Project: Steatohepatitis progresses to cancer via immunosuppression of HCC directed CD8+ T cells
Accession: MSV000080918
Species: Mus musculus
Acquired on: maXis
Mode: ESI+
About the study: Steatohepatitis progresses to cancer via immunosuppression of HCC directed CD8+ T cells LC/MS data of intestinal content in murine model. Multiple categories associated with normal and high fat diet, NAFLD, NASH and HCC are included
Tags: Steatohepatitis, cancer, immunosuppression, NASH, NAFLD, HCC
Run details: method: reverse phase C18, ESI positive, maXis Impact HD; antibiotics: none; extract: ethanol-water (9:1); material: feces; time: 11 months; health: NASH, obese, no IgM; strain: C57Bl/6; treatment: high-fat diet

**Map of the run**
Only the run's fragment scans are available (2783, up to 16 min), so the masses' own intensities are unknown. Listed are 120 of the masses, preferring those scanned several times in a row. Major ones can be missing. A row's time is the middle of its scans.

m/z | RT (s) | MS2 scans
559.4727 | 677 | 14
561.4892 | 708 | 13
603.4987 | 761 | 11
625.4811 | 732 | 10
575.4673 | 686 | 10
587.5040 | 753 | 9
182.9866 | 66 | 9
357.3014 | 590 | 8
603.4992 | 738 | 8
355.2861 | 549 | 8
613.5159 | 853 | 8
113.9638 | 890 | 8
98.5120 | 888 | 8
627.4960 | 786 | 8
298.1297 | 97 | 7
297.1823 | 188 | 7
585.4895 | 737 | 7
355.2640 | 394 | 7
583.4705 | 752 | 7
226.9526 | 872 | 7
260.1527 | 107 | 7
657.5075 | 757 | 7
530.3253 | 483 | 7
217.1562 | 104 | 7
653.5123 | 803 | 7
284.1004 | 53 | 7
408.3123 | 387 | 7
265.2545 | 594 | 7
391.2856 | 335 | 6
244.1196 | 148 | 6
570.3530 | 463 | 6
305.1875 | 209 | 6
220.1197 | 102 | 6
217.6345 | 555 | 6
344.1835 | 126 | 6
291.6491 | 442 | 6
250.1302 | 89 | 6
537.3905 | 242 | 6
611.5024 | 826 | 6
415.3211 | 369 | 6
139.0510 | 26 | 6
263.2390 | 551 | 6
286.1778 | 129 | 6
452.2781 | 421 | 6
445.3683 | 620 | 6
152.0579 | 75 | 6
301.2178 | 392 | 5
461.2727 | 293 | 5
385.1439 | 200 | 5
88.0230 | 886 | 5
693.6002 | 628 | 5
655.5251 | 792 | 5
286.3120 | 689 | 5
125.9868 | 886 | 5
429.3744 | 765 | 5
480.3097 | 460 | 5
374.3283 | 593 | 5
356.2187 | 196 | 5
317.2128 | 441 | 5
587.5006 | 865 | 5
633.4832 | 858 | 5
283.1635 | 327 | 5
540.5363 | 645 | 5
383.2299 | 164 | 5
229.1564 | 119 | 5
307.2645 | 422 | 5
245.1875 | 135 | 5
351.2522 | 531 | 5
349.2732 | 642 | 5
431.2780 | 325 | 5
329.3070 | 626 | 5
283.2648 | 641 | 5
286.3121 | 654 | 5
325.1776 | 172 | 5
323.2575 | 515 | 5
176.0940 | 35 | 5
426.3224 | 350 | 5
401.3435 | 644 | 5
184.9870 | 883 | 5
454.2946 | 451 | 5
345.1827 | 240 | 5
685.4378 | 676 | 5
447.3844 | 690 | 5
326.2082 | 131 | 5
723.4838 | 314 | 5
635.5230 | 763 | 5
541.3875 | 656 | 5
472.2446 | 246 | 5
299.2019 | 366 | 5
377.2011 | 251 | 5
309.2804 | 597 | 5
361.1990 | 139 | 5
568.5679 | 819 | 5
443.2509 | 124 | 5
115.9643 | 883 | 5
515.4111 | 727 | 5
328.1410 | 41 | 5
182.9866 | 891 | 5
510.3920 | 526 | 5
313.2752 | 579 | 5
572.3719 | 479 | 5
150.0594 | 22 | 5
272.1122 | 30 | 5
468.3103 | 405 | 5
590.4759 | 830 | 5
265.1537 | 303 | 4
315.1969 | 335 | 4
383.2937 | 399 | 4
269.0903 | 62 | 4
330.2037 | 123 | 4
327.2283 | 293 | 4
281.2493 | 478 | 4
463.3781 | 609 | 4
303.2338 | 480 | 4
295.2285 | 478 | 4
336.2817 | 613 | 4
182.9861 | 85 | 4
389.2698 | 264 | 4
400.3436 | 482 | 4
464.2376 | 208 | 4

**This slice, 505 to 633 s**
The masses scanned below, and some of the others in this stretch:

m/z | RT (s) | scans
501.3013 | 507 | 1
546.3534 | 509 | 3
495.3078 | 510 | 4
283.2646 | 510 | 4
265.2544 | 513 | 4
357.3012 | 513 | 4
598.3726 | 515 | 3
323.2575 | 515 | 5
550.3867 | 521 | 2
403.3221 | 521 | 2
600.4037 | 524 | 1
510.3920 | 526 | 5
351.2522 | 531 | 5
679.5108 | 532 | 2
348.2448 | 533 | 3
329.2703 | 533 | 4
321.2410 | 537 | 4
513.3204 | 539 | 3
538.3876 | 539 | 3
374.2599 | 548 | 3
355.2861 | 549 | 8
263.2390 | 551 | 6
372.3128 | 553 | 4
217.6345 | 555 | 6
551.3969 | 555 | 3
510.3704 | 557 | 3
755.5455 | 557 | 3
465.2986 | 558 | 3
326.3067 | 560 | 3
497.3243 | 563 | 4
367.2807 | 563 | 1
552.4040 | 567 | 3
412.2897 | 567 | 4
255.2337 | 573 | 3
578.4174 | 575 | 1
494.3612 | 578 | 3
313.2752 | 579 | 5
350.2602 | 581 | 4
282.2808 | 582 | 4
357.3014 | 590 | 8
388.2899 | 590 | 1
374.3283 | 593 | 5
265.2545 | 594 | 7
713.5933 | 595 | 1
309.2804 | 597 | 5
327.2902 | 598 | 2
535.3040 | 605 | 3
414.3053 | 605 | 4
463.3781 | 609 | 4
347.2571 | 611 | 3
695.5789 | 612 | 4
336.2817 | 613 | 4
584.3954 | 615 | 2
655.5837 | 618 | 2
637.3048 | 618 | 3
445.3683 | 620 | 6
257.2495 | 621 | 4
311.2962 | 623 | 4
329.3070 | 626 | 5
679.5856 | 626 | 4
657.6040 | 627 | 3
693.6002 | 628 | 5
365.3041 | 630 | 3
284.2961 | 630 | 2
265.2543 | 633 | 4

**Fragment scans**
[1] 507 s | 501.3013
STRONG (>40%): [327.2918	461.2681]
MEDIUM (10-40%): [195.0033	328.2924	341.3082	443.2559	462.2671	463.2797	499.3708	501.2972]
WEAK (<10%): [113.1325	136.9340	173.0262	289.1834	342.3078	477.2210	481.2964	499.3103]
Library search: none. No confident formula. By mass alone: 113.1325 C8H17+.

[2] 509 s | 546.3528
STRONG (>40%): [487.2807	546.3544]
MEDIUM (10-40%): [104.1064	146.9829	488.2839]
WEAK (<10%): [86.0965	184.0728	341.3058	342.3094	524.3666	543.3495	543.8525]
C26H54NO7P, [M+Na]+: LPC 18:0 or an isomer (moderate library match).
Peaks: 86.0965 C5H12N+; 104.1064 C5H14NO+; 146.9829 C2H5NaO4P+; 341.3058 C21H41O3+; 487.2807 C23H45NaO7P+ (C3H9N lost); 546.3544 C26H54NNaO7P+ (precursor)

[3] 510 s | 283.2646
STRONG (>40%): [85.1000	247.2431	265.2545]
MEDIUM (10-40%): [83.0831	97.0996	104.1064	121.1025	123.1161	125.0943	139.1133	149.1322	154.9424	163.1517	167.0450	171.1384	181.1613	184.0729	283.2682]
Ion formula C18H35O2+; adduct and structure open. Estimated probability 1.00.
Peaks: 85.1000 C6H13+; 121.1025 C9H13+; 123.1161 C9H15+; 139.1133 C9H15O+; 149.1322 C11H17+; 171.1384 C10H19O2+; 247.2431 C18H31+ (2 H2O lost); 265.2545 C18H33O+ (H2O lost)

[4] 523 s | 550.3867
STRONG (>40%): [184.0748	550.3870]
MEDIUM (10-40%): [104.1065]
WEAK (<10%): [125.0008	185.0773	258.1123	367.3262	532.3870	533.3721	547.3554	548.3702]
Level 3: LPC 20:1 | C28H56NO7P | [M+H]+.
Peaks: 104.1065 C5H14NO+; 125.0008 C2H6O4P+; 550.3870 C28H57NO7P+ (precursor)

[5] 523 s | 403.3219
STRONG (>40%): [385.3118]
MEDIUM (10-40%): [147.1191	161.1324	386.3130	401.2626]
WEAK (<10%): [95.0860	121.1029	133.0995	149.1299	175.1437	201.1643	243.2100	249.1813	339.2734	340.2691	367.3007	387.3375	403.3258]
Ion formula C26H43O3+; adduct and structure open. Estimated probability 0.99. Likely class: Steroids and steroid derivatives.
Structure candidates, most likely first: 0.12 CC(CCC(C)C1CCC2C3CC=C4CC(O)CCC4(C)C3CCC12C)C(=O)O as [M+H]+; 0.03 CC(CC(C)C1CCC2C3C(O)C(C)C4CC(O)CCC4(C)C3CCC12C)C(=O)O as [M+H-H2O]+; 0.85 not listed
Peaks: 95.0860 C7H11+; 121.1029 C9H13+; 161.1324 C12H17+; 201.1643 C15H21+; 243.2100 C18H27+; 367.3007 C26H39O+ (2 H2O lost); 385.3118 C26H41O2+ (H2O lost); 403.3258 C26H43O3+ (precursor)

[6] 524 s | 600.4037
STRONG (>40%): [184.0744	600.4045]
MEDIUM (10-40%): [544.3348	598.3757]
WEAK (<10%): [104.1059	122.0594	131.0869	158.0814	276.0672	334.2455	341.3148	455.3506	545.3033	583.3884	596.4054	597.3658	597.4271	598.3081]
LPC 24:4, C32H58NO7P, [M+H]+; lysophosphatidylcholine by its class-specific fragments.
Peaks: 104.1059 C5H14NO+; 122.0594 C7H8NO+; 131.0869 C10H11+; 158.0814 C7H12NO3+; 184.0744 C5H15NO4P+; 600.4045 C32H59NO7P+ (precursor)

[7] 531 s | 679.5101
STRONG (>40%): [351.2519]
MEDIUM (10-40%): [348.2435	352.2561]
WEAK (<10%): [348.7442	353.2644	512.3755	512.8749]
Likely the lipid MG 16:1 (C19H36O4, [2M+Na]+). This ion alone may not settle the call. Estimated probability 0.71.
Peaks: 353.2644 C19H38NaO4+

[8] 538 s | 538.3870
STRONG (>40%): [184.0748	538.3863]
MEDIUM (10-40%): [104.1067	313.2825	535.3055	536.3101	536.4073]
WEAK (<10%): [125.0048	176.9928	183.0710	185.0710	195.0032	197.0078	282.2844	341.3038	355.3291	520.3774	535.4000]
[M+H]+ of LPC 19:0, C27H56NO7P (rule-based lipid annotation).
Peaks: 104.1067 C5H14NO+; 341.3038 C21H41O3+; 520.3774 C27H55NO6P+ (H2O lost); 538.3863 C27H57NO7P+ (precursor)

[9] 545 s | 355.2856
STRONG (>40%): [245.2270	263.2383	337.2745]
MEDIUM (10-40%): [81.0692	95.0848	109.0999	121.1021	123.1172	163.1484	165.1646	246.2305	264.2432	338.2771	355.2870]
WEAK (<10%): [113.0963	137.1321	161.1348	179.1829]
C21H38O4, [M+H]+: MG 18:2 or an isomer (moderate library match).
Peaks: 81.0692 C6H9+; 95.0848 C7H11+; 113.0963 C7H13O+; 121.1021 C9H13+; 123.1172 C9H15+; 137.1321 C10H17+; 163.1484 C12H19+; 165.1646 C12H21+; 245.2270 C18H29+; 263.2383 C18H31O+ (C3H8O3 lost); 337.2745 C21H37O3+ (H2O lost); 355.2870 C21H39O4+ (precursor)

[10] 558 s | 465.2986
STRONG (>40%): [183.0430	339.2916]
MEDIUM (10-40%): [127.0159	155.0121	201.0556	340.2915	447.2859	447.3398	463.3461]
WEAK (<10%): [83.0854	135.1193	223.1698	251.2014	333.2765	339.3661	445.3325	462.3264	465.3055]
Likely formula C23H45O7P ([M+H]+, ion C23H46O7P+). Estimated probability 0.92. Likely class: Glycerophospholipids.
Structure candidates for C23H45O7P [M+H]+, most likely first: 0.50 CCCCCCCCC=CCCCCCCCC(=O)OCC(O)COP(=O)(O)OCC; 0.18 CCCCCCCCC=CCCCCCCCC(=O)OCC(O)COP(=O)(OC)OC; 0.32 not listed
Peaks: 83.0854 C6H11+; 127.0159 C2H8O4P+; 183.0430 C5H12O5P+; 223.1698 C14H23O2+; 251.2014 C16H27O2+; 339.2916 C21H39O3+; 447.2859 C23H44O6P+ (H2O lost)

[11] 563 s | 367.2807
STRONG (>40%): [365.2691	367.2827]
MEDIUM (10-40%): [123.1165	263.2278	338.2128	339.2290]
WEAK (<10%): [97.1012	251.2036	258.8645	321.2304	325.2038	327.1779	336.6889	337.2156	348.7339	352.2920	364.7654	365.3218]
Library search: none. No confident formula. By mass alone: 97.1012 C7H13+.

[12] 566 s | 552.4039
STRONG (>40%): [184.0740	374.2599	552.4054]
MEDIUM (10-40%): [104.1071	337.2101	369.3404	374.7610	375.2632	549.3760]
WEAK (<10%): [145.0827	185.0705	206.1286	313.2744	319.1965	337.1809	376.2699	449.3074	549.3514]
Fragments are those of a lysophosphatidylcholine. Mass fits LPC 20:0, C28H58NO7P, as [M+H]+.
Peaks: 104.1071 C5H14NO+; 184.0740 C5H15NO4P+; 313.2744 C19H37O3+; 337.1809 C15H30O6P+; 552.4054 C28H59NO7P+ (precursor)

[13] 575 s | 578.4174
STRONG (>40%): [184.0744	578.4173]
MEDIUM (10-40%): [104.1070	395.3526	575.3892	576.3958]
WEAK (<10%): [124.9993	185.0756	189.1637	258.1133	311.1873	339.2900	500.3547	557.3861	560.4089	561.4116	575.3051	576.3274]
[M+H]+ of LPC 22:1, C30H60NO7P (rule-based lipid annotation).
Peaks: 104.1070 C5H14NO+; 124.9993 C2H6O4P+; 184.0744 C5H15NO4P+; 189.1637 C14H21+; 339.2900 C21H39O3+; 395.3526 C25H47O3+; 500.3547 C27H51NO5P+; 560.4089 C30H59NO6P+ (H2O lost); 578.4173 C30H61NO7P+ (precursor)

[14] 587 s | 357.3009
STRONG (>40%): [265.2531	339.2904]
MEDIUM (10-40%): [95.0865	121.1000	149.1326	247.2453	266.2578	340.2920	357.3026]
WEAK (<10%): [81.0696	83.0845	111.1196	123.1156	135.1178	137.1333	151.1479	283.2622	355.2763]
[M+H]+ of C21H40O4. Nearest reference: MG 18:1; the fit is partial. Compound class: monoacylglycerol.
Peaks: 81.0696 C6H9+; 83.0845 C6H11+; 95.0865 C7H11+; 135.1178 C10H15+; 137.1333 C10H17+; 149.1326 C11H17+; 151.1479 C11H19+; 247.2453 C18H31+; 265.2531 C18H33O+ (C3H8O3 lost); 283.2622 C18H35O2+ (C3H6O2 lost); 339.2904 C21H39O3+ (H2O lost); 357.3026 C21H41O4+ (precursor)

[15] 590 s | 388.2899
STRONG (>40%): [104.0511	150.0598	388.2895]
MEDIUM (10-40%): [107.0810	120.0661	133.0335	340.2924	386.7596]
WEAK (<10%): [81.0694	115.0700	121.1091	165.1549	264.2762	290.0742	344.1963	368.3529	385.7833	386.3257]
Likely Met-C16:0, CCCCCCCCCCCCCCCC(=O)NC(CCSC)C(=O)O or a close isomer (C21H41NO3S, [M+H]+). Estimated probability 0.75. Likely class: Carboxylic acids and derivatives.
Structure candidates for C21H41NO3S [M+H]+, most likely first: 0.43 Met-C16:0, CCCCCCCCCCCCCCCC(=O)NC(CCSC)C(=O)O; 0.57 not listed
Peaks: 81.0694 C6H9+; 104.0511 C7H6N+; 120.0661 C4H10NO3+; 133.0335 C5H9O2S+; 150.0598 C5H12NO2S+; 388.2895 C21H42NO3S+ (precursor)

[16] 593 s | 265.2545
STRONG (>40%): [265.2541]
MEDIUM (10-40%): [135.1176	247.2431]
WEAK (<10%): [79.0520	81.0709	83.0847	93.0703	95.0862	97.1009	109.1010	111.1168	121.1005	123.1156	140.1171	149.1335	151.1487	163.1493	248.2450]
Ion formula C18H33O+; adduct and structure open. Possibly formed in the source. Estimated probability 1.00.
Peaks: 81.0709 C6H9+; 83.0847 C6H11+; 93.0703 C7H9+; 95.0862 C7H11+; 97.1009 C7H13+; 109.1010 C8H13+; 111.1168 C8H15+; 121.1005 C9H13+; 135.1176 C10H15+; 149.1335 C11H17+; 151.1487 C11H19+; 163.1493 C12H19+; 247.2431 C18H31+ (H2O lost); 265.2541 C18H33O+ (precursor)

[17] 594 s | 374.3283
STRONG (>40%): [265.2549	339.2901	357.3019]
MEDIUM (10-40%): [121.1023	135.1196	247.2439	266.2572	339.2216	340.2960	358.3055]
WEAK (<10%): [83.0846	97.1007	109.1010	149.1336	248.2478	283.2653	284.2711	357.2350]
Elutes with scan 14, and together they fit one molecule, C21H40O4, as [M+H]+ there and [M+NH4]+ here. Lipid MG 18:1 (C21H40O4, [M+NH4]+); chains and positions are not fixed. Estimated probability 0.93.
Peaks: 83.0846 C6H11+; 97.1007 C7H13+; 109.1010 C8H13+; 121.1023 C9H13+; 149.1336 C11H17+; 247.2439 C18H31+; 265.2549 C18H33O+; 283.2653 C18H35O2+ (C3H9NO2 lost); 339.2901 C21H39O3+ (H2O + NH3 lost); 357.3019 C21H41O4+ (NH3 lost)

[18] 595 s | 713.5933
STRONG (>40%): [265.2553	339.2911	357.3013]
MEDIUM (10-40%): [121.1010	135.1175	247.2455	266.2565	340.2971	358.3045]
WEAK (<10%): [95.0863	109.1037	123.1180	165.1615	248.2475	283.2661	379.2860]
Appears at about the same time as scan 17, and the two masses fit one molecule, C21H40O4, as [M+NH4]+ there and [2M+H]+ here. So this ion is probably C42H81O8+.
Peaks: 95.0863 C7H11+; 121.1010 C9H13+; 135.1175 C10H15+; 265.2553 C18H33O+; 283.2661 C18H35O2+; 339.2911 C21H39O3+; 357.3013 C21H41O4+

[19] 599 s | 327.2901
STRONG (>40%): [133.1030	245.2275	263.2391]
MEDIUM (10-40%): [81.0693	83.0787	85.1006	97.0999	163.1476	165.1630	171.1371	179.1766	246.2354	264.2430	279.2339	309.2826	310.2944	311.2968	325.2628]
Ion formula C20H39O3+; adduct and structure open. Estimated probability 0.99.
Peaks: 81.0693 C6H9+; 85.1006 C6H13+; 133.1030 C10H13+; 163.1476 C12H19+; 165.1630 C12H21+; 171.1371 C10H19O2+; 245.2275 C18H29+; 263.2391 C18H31O+; 279.2339 C18H31O2+; 309.2826 C20H37O2+ (H2O lost)

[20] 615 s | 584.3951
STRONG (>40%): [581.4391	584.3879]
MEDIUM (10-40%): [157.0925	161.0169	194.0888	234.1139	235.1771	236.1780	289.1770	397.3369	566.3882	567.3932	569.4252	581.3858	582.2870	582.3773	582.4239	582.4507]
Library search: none. No confident formula. Neutral losses: H2O to 566.3882.

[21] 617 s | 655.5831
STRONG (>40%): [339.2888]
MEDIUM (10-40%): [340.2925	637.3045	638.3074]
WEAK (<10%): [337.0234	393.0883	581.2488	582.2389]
Ion formula C38H80NaO6+; adduct and structure open. Estimated probability 0.94.

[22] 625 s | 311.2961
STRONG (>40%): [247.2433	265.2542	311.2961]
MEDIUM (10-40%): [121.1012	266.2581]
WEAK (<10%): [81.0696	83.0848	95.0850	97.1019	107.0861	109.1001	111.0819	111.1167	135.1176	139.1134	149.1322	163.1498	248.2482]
FA 18:1 ethyl ester, C20H38O2, [M+H]+ (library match). Double-bond position and branching are not determined.
Peaks: 81.0696 C6H9+; 83.0848 C6H11+; 95.0850 C7H11+; 97.1019 C7H13+; 107.0861 C8H11+; 109.1001 C8H13+; 111.0819 C7H11O+; 111.1167 C8H15+; 121.1012 C9H13+; 135.1176 C10H15+; 139.1134 C9H15O+; 149.1322 C11H17+; 163.1498 C12H19+; 247.2433 C18H31+; 265.2542 C18H33O+ (C2H6O lost); 311.2961 C20H39O2+ (precursor)

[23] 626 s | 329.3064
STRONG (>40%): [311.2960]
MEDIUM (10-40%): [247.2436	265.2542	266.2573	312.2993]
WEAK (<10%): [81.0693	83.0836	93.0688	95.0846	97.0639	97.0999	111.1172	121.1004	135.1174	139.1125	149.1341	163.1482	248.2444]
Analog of Methyl 12-hydroxyoctadecanoate (CCCCCCC(O)CCCCCCCCCCC(=O)OC); mass difference +14.0157, +CH2. 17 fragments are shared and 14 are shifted. Likely C20H40O3, observed as [M+H]+. Likely change: one more CH2 (methylated form or homolog). The formula is firmer than the structure.
Peaks: 81.0693 C6H9+; 95.0846 C7H11+; 97.0639 C6H9O+; 111.1172 C8H15+; 121.1004 C9H13+; 135.1174 C10H15+; 139.1125 C9H15O+; 149.1341 C11H17+; 163.1482 C12H19+; 247.2436 C18H31+; 265.2542 C18H33O+; 311.2960 C20H39O2+ (H2O lost)

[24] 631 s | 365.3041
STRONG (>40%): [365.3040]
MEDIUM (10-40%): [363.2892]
Ion formula C21H42NaO3+; adduct and structure open. This ion alone may not settle the call.

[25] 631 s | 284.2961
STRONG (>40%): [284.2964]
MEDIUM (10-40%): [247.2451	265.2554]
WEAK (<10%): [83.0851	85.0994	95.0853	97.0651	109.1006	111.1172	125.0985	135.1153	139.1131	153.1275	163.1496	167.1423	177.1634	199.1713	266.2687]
Ion formula C18H38NO+; adduct and structure open.

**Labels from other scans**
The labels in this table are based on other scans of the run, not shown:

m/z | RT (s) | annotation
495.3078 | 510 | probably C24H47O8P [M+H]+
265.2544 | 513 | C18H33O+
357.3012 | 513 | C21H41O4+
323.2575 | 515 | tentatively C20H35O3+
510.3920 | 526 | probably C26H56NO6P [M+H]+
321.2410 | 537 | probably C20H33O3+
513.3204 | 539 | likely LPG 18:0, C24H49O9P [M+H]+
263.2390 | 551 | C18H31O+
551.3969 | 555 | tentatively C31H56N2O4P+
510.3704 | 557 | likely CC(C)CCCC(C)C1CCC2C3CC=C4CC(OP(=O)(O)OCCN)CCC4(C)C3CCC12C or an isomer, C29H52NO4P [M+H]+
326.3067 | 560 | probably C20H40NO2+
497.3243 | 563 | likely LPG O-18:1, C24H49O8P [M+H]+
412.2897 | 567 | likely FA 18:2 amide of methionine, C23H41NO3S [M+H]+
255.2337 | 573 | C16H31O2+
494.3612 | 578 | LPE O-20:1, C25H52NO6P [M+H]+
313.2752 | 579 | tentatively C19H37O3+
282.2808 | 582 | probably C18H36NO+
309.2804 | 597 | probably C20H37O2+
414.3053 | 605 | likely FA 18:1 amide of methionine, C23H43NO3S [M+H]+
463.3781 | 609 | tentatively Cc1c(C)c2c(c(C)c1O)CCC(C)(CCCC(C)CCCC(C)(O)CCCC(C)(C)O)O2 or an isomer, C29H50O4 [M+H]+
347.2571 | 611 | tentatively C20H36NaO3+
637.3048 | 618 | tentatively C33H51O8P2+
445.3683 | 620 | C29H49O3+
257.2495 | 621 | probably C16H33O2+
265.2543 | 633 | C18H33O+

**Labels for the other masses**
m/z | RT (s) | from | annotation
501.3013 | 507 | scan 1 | unlabelled
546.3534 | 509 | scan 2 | tentatively LPC 18:0 or an isomer, C26H54NO7P [M+Na]+
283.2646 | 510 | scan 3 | C18H35O2+
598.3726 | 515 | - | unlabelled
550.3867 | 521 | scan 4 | LPC 20:1, C28H56NO7P [M+H]+
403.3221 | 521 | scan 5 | C26H43O3+
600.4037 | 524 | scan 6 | LPC 24:4, C32H58NO7P [M+H]+
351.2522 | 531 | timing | probably [M+Na]+ of the molecule that gives 679.5108 (likely MG 16:1)
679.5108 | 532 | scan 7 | likely MG 16:1, C19H36O4 [2M+Na]+
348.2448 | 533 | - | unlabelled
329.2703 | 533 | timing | probably [M+H]+ of the molecule that gives 679.5108 (likely MG 16:1)
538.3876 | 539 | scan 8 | LPC 19:0, C27H56NO7P [M+H]+
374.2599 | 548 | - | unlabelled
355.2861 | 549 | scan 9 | tentatively MG 18:2 or an isomer, C21H38O4 [M+H]+
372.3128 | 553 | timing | probably [M+NH4]+ of the molecule that gives 355.2861 (tentatively MG 18:2 or an isomer)
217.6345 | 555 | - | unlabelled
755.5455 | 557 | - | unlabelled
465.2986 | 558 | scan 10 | probably C23H45O7P [M+H]+
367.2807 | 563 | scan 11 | unlabelled
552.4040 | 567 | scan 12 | LPC 20:0, C28H58NO7P [M+H]+
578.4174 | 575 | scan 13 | LPC 22:1, C30H60NO7P [M+H]+
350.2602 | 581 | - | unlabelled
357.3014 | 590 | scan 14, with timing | probably [M+H]+ of the molecule that gives 374.3283 (MG 18:1)
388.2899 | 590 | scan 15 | likely Met-C16:0 or an isomer, C21H41NO3S [M+H]+
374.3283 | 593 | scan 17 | MG 18:1, C21H40O4 [M+NH4]+
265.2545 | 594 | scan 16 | C18H33O+
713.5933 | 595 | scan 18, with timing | probably [2M+H]+ of the molecule that gives 374.3283 (MG 18:1)
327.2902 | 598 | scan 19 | C20H39O3+
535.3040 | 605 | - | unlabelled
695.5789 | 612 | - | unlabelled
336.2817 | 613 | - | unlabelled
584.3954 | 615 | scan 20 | unlabelled
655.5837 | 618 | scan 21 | C38H80NaO6+
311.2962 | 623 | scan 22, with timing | putatively FA 18:1 ethyl ester, C20H38O2 [M+H]+, though it may just be [M+H-H2O]+ of the molecule that gives 329.3070 (C20H40O3)
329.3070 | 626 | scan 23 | probably C20H40O3 [M+H]+
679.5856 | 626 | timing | probably [2M+Na]+ of the molecule that gives 329.3070 (C20H40O3)
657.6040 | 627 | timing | probably [2M+H]+ of the molecule that gives 329.3070 (C20H40O3)
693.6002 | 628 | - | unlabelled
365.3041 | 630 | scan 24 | probably C21H42NaO3+
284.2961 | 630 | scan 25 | probably C18H38NO+

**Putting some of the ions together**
- At 532 s, 3 masses probably come from one molecule, likely MG 16:1 (C19H36O4): 679.5108 [2M+Na]+, 329.2703 [M+H]+ and 351.2522 [M+Na]+.
- At 549 s, 2 masses probably come from one molecule, tentatively MG 18:2 or an isomer (C21H38O4): 355.2861 [M+H]+ and 372.3128 [M+NH4]+.
- At 593 s, 3 masses probably come from one molecule, MG 18:1 (C21H40O4): 374.3283 [M+NH4]+, 357.3014 [M+H]+ and 713.5933 [2M+H]+.
- At 626 s, 3 masses probably come from one molecule, C20H40O3: 329.3070 [M+H]+, 657.6040 [2M+H]+ and 679.5856 [2M+Na]+.